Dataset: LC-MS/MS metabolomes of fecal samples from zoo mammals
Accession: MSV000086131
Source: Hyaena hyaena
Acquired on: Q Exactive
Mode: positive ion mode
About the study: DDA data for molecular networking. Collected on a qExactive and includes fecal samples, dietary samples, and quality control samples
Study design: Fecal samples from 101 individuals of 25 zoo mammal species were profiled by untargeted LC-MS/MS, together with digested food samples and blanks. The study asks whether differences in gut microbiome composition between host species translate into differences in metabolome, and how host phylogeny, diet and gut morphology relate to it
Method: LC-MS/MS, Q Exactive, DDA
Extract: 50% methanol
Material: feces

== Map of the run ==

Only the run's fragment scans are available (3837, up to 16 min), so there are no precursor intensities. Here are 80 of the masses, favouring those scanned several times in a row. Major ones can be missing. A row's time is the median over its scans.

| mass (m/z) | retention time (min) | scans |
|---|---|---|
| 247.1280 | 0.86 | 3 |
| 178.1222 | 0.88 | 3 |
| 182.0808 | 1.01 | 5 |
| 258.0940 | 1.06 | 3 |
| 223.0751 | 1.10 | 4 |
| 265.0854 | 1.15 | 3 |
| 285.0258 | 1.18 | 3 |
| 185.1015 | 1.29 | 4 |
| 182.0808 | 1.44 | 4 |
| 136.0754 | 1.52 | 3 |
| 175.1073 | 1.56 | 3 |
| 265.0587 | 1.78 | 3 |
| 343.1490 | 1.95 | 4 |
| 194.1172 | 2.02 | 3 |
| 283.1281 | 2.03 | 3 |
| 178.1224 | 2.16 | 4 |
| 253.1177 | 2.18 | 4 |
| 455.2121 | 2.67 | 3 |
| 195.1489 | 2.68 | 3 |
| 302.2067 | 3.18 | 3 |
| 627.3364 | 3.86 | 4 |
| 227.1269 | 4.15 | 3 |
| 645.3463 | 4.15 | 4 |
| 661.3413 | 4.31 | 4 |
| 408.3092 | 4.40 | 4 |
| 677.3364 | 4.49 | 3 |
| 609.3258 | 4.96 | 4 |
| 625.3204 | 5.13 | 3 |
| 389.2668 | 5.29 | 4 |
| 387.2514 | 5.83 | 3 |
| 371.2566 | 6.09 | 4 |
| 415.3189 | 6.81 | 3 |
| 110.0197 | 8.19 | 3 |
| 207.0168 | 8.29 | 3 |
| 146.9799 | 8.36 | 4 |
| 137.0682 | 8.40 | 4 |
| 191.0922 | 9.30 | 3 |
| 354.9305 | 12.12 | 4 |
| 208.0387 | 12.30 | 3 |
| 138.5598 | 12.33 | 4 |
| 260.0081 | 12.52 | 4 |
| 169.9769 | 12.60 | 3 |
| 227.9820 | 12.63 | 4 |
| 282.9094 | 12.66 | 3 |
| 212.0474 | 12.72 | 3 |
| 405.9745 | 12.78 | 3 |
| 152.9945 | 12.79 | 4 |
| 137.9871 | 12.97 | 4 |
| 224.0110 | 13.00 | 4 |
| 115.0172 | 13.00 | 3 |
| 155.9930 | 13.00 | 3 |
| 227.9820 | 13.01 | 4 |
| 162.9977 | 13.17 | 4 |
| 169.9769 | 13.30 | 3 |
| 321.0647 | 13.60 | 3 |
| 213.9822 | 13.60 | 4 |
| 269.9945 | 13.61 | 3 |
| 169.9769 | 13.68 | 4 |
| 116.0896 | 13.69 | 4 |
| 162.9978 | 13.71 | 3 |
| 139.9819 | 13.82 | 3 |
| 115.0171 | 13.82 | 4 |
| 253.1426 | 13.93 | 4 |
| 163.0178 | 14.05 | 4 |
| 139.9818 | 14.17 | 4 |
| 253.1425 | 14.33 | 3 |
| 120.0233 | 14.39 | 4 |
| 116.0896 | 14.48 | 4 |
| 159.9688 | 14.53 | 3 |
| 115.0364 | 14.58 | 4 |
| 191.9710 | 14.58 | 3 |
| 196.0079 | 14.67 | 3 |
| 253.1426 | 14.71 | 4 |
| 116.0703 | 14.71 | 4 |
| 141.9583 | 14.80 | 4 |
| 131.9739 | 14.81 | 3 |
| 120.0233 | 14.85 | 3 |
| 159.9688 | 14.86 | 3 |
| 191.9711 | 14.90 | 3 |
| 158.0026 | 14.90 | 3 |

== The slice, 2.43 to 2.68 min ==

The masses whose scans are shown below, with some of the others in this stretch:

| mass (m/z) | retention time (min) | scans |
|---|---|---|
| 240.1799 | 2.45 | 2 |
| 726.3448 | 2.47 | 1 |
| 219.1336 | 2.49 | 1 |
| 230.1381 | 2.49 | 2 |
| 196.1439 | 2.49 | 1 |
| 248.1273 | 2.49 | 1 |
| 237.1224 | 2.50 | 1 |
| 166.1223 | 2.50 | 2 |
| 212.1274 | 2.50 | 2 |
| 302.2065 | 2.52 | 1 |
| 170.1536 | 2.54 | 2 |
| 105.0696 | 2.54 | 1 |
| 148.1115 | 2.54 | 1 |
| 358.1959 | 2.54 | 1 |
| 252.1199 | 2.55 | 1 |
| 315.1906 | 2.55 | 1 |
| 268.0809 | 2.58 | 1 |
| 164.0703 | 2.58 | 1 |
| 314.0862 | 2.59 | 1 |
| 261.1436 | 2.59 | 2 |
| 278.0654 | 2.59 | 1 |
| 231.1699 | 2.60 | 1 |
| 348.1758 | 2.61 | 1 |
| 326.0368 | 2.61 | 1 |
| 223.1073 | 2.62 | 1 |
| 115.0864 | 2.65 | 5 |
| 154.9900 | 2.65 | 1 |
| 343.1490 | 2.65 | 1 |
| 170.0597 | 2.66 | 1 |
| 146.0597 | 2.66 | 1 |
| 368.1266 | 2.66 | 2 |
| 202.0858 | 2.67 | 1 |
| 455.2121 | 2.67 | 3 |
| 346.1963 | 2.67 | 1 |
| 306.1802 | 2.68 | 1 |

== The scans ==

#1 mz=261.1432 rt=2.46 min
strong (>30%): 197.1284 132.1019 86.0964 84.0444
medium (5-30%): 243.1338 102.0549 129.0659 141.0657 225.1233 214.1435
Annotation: C11H21N2O5+; most likely C11H20N2O5 as [M+H]+. No structure assigned. Estimated probability 0.98. Class: Carboxylic acids and derivatives.
Peak assignments:
- 84.0444 C4H6NO+
- 86.0964 C5H12N+
- 102.0549 C4H8NO2+
- 129.0659 C5H9N2O2+
- 132.1019 C6H14NO2+
- 141.0657 C6H9N2O2+
- 197.1284 C10H17N2O2+ (CH2O2 + H2O lost)
- 225.1233 C11H17N2O3+ (2 H2O lost)
- 243.1338 C11H19N2O4+ (H2O lost)
Ranked candidates for C11H20N2O5 [M+H]+:
- Glu-Leu, CC(C)CC(NC(=O)C(N)CCC(=O)O)C(=O)O, p=0.50
- glutamylisoleucine, CCC(C)C(NC(=O)C(N)CCC(=O)O)C(=O)O, p=0.04
- something else, p=0.46

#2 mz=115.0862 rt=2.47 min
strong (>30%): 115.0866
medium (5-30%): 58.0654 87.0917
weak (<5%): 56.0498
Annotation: Tentatively 1,3-Dimethyl-2-imidazolidinone, CN1CCN(C)C1=O (C5H10N2O, [M+H]+). Estimated probability 0.68.
Peak assignments:
- 56.0498 C3H6N+ (C2H5NO lost)
- 58.0654 C3H8N+ (C2H3NO lost)
- 87.0917 C4H11N2+ (CO lost)
- 115.0866 C5H11N2O+ precursor
Ranked candidates for C5H10N2O [M+H]+:
- 1,3-Dimethyl-2-imidazolidinone, CN1CCN(C)C1=O, p=0.68
- 1-methylpiperazin-2-one, CN1CCNCC1=O, p=0.07
- something else, p=0.25

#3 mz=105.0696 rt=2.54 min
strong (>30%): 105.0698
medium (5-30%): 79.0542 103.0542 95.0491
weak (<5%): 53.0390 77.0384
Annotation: The ion is C8H9+. Estimated probability 1.00.
Peak assignments:
- 53.0390 C4H5+ (C4H4 lost)
- 79.0542 C6H7+ (C2H2 lost)
- 105.0698 C8H9+ precursor

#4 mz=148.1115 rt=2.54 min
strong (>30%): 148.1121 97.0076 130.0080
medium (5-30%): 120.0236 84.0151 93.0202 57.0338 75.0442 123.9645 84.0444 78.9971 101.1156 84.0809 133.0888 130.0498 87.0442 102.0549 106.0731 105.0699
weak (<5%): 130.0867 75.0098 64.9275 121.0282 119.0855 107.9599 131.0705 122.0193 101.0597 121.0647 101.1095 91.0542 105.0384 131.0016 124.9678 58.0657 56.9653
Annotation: Ion formula probably C10H14N+. Another ion of the same compound would help confirm this. Much of the strong signal is not assigned to this ion.

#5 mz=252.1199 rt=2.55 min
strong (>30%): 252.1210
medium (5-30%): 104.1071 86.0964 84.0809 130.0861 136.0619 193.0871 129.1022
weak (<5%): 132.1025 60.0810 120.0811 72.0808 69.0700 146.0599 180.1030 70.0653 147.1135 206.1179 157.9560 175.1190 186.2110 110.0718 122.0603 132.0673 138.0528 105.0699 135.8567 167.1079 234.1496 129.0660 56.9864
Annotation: C11H19NNaO4+; most likely C11H19NO4 as [M+Na]+. No structure assigned. Estimated probability 0.91. Class: Carboxylic acids and derivatives. Another ion of the same compound would help confirm this.
Peak assignments:
- 60.0810 C3H10N+
- 69.0700 C5H9+
- 70.0653 C4H8N+
- 72.0808 C4H10N+
- 84.0809 C5H10N+
- 86.0964 C5H12N+
- 104.1071 C5H14NO+
- 105.0699 C8H9+
- 120.0811 C8H10N+
- 122.0603 C7H8NO+
- 130.0861 C6H12NO2+
- 132.1025 C6H14NO2+
- 138.0528 C5H9NNaO2+
- 146.0599 C9H8NO+
- 252.1210 C11H19NNaO4+ precursor

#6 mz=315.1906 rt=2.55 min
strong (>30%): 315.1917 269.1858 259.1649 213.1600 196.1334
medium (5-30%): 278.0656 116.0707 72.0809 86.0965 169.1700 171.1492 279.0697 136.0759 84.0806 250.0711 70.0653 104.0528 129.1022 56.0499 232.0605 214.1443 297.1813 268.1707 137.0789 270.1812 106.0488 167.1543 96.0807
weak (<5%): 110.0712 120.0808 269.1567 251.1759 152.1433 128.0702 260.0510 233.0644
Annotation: C15H27N2O5+; most likely C15H26N2O5 as [M+H]+. No structure assigned. Estimated probability 0.81.
Peak assignments:
- 56.0499 C3H6N+
- 70.0653 C4H8N+
- 72.0809 C4H10N+
- 84.0806 C5H10N+
- 86.0965 C5H12N+
- 96.0807 C6H10N+
- 116.0707 C5H10NO2+
- 129.1022 C6H13N2O+
- 136.0759 C8H10NO+
- 167.1543 C10H19N2+
- 169.1700 C10H21N2+
- 171.1492 C9H19N2O+
- 196.1334 C11H18NO2+
- 213.1600 C11H21N2O2+
- 214.1443 C11H20NO3+
- 259.1649 C12H23N2O4+ (C3H4O lost)
- 269.1858 C14H25N2O3+ (CH2O2 lost)
- 297.1813 C15H25N2O4+ (H2O lost)
- 315.1917 C15H27N2O5+ precursor

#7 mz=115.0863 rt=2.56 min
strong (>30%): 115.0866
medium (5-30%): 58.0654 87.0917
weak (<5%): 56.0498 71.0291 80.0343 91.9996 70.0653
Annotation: Tentatively 1,3-Dimethyl-2-imidazolidinone, CN1CCN(C)C1=O (C5H10N2O, [M+H]+). Estimated probability 0.68.
Peak assignments:
- 56.0498 C3H6N+ (C2H5NO lost)
- 58.0654 C3H8N+ (C2H3NO lost)
- 87.0917 C4H11N2+ (CO lost)
- 115.0866 C5H11N2O+ precursor
Ranked candidates for C5H10N2O [M+H]+:
- 1,3-Dimethyl-2-imidazolidinone, CN1CCN(C)C1=O, p=0.68
- 1-methylpiperazin-2-one, CN1CCNCC1=O, p=0.07
- something else, p=0.25

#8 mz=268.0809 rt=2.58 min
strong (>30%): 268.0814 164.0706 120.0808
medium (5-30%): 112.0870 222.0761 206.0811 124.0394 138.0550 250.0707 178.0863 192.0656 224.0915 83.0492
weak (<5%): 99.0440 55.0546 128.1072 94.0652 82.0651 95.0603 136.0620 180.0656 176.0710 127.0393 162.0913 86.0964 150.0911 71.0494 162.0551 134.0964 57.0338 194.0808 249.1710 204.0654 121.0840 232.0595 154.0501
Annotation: The ion is C12H14NO6+. Estimated probability 0.91.
Peak assignments:
- 55.0546 C4H7+
- 57.0338 C3H5O+
- 71.0494 C4H7O+
- 82.0651 C5H8N+
- 83.0492 C5H7O+
- 94.0652 C6H8N+
- 99.0440 C5H7O2+
- 120.0808 C8H10N+
- 124.0394 C6H6NO2+
- 127.0393 C6H7O3+
- 134.0964 C9H12N+
- 138.0550 C7H8NO2+
- 150.0911 C9H12NO+
- 154.0501 C7H8NO3+
- 162.0551 C9H8NO2+
- 162.0913 C10H12NO+
- 164.0706 C9H10NO2+
- 176.0710 C10H10NO2+ (C2H4O4 lost)
- 178.0863 C10H12NO2+ (C2H2O4 lost)
- 180.0656 C9H10NO3+ (C3H4O3 lost)
- 192.0656 C10H10NO3+ (C2H4O3 lost)
- 194.0808 C10H12NO3+ (C2H2O3 lost)
- 204.0654 C11H10NO3+ (CH2O2 + H2O lost)
- 206.0811 C11H12NO3+ (CH2O3 lost)
- 222.0761 C11H12NO4+ (CH2O2 lost)
- 224.0915 C11H14NO4+ (CO2 lost)
- 232.0595 C12H10NO4+ (2 H2O lost)
- 250.0707 C12H12NO5+ (H2O lost)
- 268.0814 C12H14NO6+ precursor

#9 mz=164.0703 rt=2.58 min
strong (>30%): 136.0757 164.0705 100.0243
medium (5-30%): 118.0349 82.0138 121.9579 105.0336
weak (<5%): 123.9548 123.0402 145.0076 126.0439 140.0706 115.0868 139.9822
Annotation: The ion is C9H10NO2+. Another ion of the same compound would help confirm this. Estimated probability 0.92.
Peak assignments:
- 105.0336 C7H5O+ (C2H5NO lost)
- 136.0757 C8H10NO+ (CO lost)
- 164.0705 C9H10NO2+ precursor

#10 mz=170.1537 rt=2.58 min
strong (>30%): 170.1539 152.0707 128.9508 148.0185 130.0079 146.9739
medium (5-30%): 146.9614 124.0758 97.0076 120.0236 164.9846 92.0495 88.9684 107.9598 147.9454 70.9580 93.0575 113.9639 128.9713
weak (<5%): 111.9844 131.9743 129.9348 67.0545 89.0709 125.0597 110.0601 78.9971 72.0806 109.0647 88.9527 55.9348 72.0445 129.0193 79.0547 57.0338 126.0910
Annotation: Ion formula probably C10H20NO+. This spectrum alone may not be enough to confirm it.

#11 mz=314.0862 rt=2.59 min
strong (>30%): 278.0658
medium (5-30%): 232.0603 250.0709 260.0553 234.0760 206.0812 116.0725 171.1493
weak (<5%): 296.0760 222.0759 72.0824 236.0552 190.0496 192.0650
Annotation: C13H16NO8+; most likely C13H15NO8 as [M+H]+. No structure assigned. Estimated probability 0.92.
Peak assignments:
- 206.0812 C11H12NO3+
- 222.0759 C11H12NO4+ (C2H4O4 lost)
- 232.0603 C12H10NO4+
- 234.0760 C12H12NO4+ (CH4O4 lost)
- 250.0709 C12H12NO5+ (CH2O2 + H2O lost)
- 260.0553 C13H10NO5+ (3 H2O lost)
- 278.0658 C13H12NO6+ (2 H2O lost)
- 296.0760 C13H14NO7+ (H2O lost)

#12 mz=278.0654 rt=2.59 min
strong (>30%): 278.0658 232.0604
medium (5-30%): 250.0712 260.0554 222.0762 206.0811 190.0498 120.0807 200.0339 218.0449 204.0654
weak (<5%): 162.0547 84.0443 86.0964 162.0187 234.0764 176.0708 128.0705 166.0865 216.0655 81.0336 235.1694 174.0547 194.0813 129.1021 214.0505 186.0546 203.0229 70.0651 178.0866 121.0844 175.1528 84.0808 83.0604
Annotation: Appears at about the same time as scan 11, and the two masses fit one molecule, C13H15NO8, as [M+H]+ there and [M+H-2H2O]+ here. That would make the ion C13H12NO6+.
Peak assignments:
- 81.0336 C5H5O+
- 84.0443 C4H6NO+
- 162.0547 C9H8NO2+
- 174.0547 C10H8NO2+
- 176.0708 C10H10NO2+
- 190.0498 C10H8NO3+ (C3H4O3 lost)
- 194.0813 C10H12NO3+ (C3O3 lost)
- 200.0339 C11H6NO3+ (C2H6O3 lost)
- 204.0654 C11H10NO3+ (C2H2O3 lost)
- 206.0811 C11H12NO3+ (C2O3 lost)
- 216.0655 C12H10NO3+ (CH2O3 lost)
- 218.0449 C11H8NO4+ (C2H4O2 lost)
- 222.0762 C11H12NO4+ (C2O2 lost)
- 232.0604 C12H10NO4+ (CH2O2 lost)
- 234.0764 C12H12NO4+ (CO2 lost)
- 250.0712 C12H12NO5+ (CO lost)
- 260.0554 C13H10NO5+ (H2O lost)
- 278.0658 C13H12NO6+ precursor

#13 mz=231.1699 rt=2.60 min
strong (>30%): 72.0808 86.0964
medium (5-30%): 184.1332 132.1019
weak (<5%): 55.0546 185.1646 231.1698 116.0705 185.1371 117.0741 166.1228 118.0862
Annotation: [M+H]+, C11H22N2O3, C(=O)(NC(C(=O)O)C(C)CC)C(N)C(C)C, ValylIsoleucine [level 2] Isomers are not excluded.
Peak assignments:
- 55.0546 C4H7+
- 72.0808 C4H10N+
- 86.0964 C5H12N+
- 116.0705 C5H10NO2+
- 132.1019 C6H14NO2+ (C5H9NO lost)
- 185.1646 C10H21N2O+ (CH2O2 lost)
- 231.1698 C11H23N2O3+ precursor

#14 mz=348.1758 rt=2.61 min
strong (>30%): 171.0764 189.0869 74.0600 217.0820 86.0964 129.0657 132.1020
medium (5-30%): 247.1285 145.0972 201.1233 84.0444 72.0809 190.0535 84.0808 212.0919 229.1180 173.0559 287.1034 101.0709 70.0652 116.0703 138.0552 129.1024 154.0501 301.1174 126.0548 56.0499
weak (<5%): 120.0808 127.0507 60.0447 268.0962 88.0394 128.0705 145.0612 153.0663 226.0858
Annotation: Tentatively Thr-Asp-Ile, CCC(C)C(NC(=O)C(CC(=O)O)NC(=O)C(N)C(C)O)C(=O)O or a related isomer (C14H25N3O7, [M+H]+). Estimated probability 0.52.
Peak assignments:
- 56.0499 C3H6N+
- 70.0652 C4H8N+
- 72.0809 C4H10N+
- 74.0600 C3H8NO+
- 84.0444 C4H6NO+
- 84.0808 C5H10N+
- 86.0964 C5H12N+
- 101.0709 C4H9N2O+
- 116.0703 C5H10NO2+
- 120.0808 C8H10N+
- 126.0548 C6H8NO2+
- 127.0507 C5H7N2O2+
- 129.0657 C5H9N2O2+
- 129.1024 C6H13N2O+
- 132.1020 C6H14NO2+
- 138.0552 C7H8NO2+
- 145.0972 C6H13N2O2+
- 154.0501 C7H8NO3+
- 171.0764 C7H11N2O3+
- 173.0559 C6H9N2O4+
- 189.0869 C7H13N2O4+
- 201.1233 C9H17N2O3+
- 212.0919 C10H14NO4+
- 217.0820 C8H13N2O5+
- 229.1180 C10H17N2O4+
- 247.1285 C10H19N2O5+
Ranked candidates for C14H25N3O7 [M+H]+:
- Thr-Asp-Ile, CCC(C)C(NC(=O)C(CC(=O)O)NC(=O)C(N)C(C)O)C(=O)O, p=0.29
- Thr-Asp-Leu, CC(C)CC(NC(=O)C(CC(=O)O)NC(=O)C(N)C(C)O)C(=O)O, p=0.10
- something else, p=0.61

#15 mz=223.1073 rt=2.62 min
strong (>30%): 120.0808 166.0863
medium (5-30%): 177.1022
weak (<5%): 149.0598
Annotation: Neutral formula C11H14N2O3 ([M+H]+); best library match Glycyl-L-phenylalanine, SMILES NCC(=O)NC(Cc1ccccc1)C(=O)O.
Peak assignments:
- 120.0808 C8H10N+ phenylalanine immonium
- 149.0598 C9H9O2+ (C2H6N2O lost)
- 166.0863 C9H12NO2+ (C2H3NO lost)
- 177.1022 C10H13N2O+ (CH2O2 lost)

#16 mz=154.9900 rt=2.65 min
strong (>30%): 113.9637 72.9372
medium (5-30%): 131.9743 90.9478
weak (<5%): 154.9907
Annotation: Likely inorganic or metal-containing ion. Estimated probability 0.80.

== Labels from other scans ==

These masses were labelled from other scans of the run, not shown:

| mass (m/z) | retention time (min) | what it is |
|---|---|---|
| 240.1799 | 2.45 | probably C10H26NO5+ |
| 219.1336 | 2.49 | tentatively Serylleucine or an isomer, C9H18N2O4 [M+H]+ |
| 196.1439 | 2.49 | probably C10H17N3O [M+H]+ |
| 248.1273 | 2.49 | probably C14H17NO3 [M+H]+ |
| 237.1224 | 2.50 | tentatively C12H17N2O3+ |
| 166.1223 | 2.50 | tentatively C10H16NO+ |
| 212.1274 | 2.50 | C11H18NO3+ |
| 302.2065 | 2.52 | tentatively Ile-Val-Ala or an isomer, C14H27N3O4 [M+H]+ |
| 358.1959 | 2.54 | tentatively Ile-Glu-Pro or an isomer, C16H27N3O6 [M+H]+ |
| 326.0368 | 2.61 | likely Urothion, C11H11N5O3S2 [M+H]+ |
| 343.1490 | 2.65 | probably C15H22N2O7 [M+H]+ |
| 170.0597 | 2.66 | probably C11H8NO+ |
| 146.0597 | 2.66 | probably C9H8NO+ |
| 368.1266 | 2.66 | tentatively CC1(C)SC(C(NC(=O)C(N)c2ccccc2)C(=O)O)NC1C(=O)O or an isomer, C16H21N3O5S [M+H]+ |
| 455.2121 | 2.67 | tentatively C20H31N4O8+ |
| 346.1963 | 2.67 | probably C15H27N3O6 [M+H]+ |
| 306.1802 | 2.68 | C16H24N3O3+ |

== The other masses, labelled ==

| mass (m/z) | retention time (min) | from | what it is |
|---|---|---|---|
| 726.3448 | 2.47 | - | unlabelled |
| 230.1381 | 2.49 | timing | probably [M+H]+ of the molecule that gives 252.1199 (C11H19NO4) |
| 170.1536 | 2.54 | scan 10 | tentatively C10H20NO+ |
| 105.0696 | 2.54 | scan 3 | C8H9+ |
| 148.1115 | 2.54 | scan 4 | tentatively C10H14N+ (the spectrum may be mixed) |
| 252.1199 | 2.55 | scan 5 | probably C11H19NO4 [M+Na]+ |
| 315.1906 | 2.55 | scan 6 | probably C15H26N2O5 [M+H]+ |
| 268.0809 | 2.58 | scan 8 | C12H14NO6+ |
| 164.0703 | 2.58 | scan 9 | probably C9H10NO2+ |
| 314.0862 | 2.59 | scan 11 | probably C13H15NO8 [M+H]+ |
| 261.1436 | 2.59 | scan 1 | probably C11H20N2O5 [M+H]+ |
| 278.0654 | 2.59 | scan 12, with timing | probably [M+H-2H2O]+ of the molecule that gives 314.0862 (C13H15NO8) |
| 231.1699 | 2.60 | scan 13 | putatively ValylIsoleucine or an isomer, C11H22N2O3 [M+H]+ |
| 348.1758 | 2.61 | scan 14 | tentatively Thr-Asp-Ile or an isomer, C14H25N3O7 [M+H]+ |
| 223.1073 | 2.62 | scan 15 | putatively Glycyl-L-phenylalanine, C11H14N2O3 [M+H]+ |
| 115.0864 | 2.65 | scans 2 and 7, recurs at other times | tentatively 1,3-Dimethyl-2-imidazolidinone, C5H10N2O [M+H]+ (perhaps background, or a peak's tail) |
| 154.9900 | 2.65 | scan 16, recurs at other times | probably an inorganic or metal-containing ion (perhaps background, or a peak's tail) |
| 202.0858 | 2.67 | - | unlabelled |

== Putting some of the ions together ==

- At 2.55 min, 2 masses probably come from one molecule, C11H19NO4: 252.1199 [M+Na]+ and 230.1381 [M+H]+.
- At 2.59 min, 2 masses probably come from one molecule, C13H15NO8: 314.0862 [M+H]+ and 278.0654 [M+H-2H2O]+.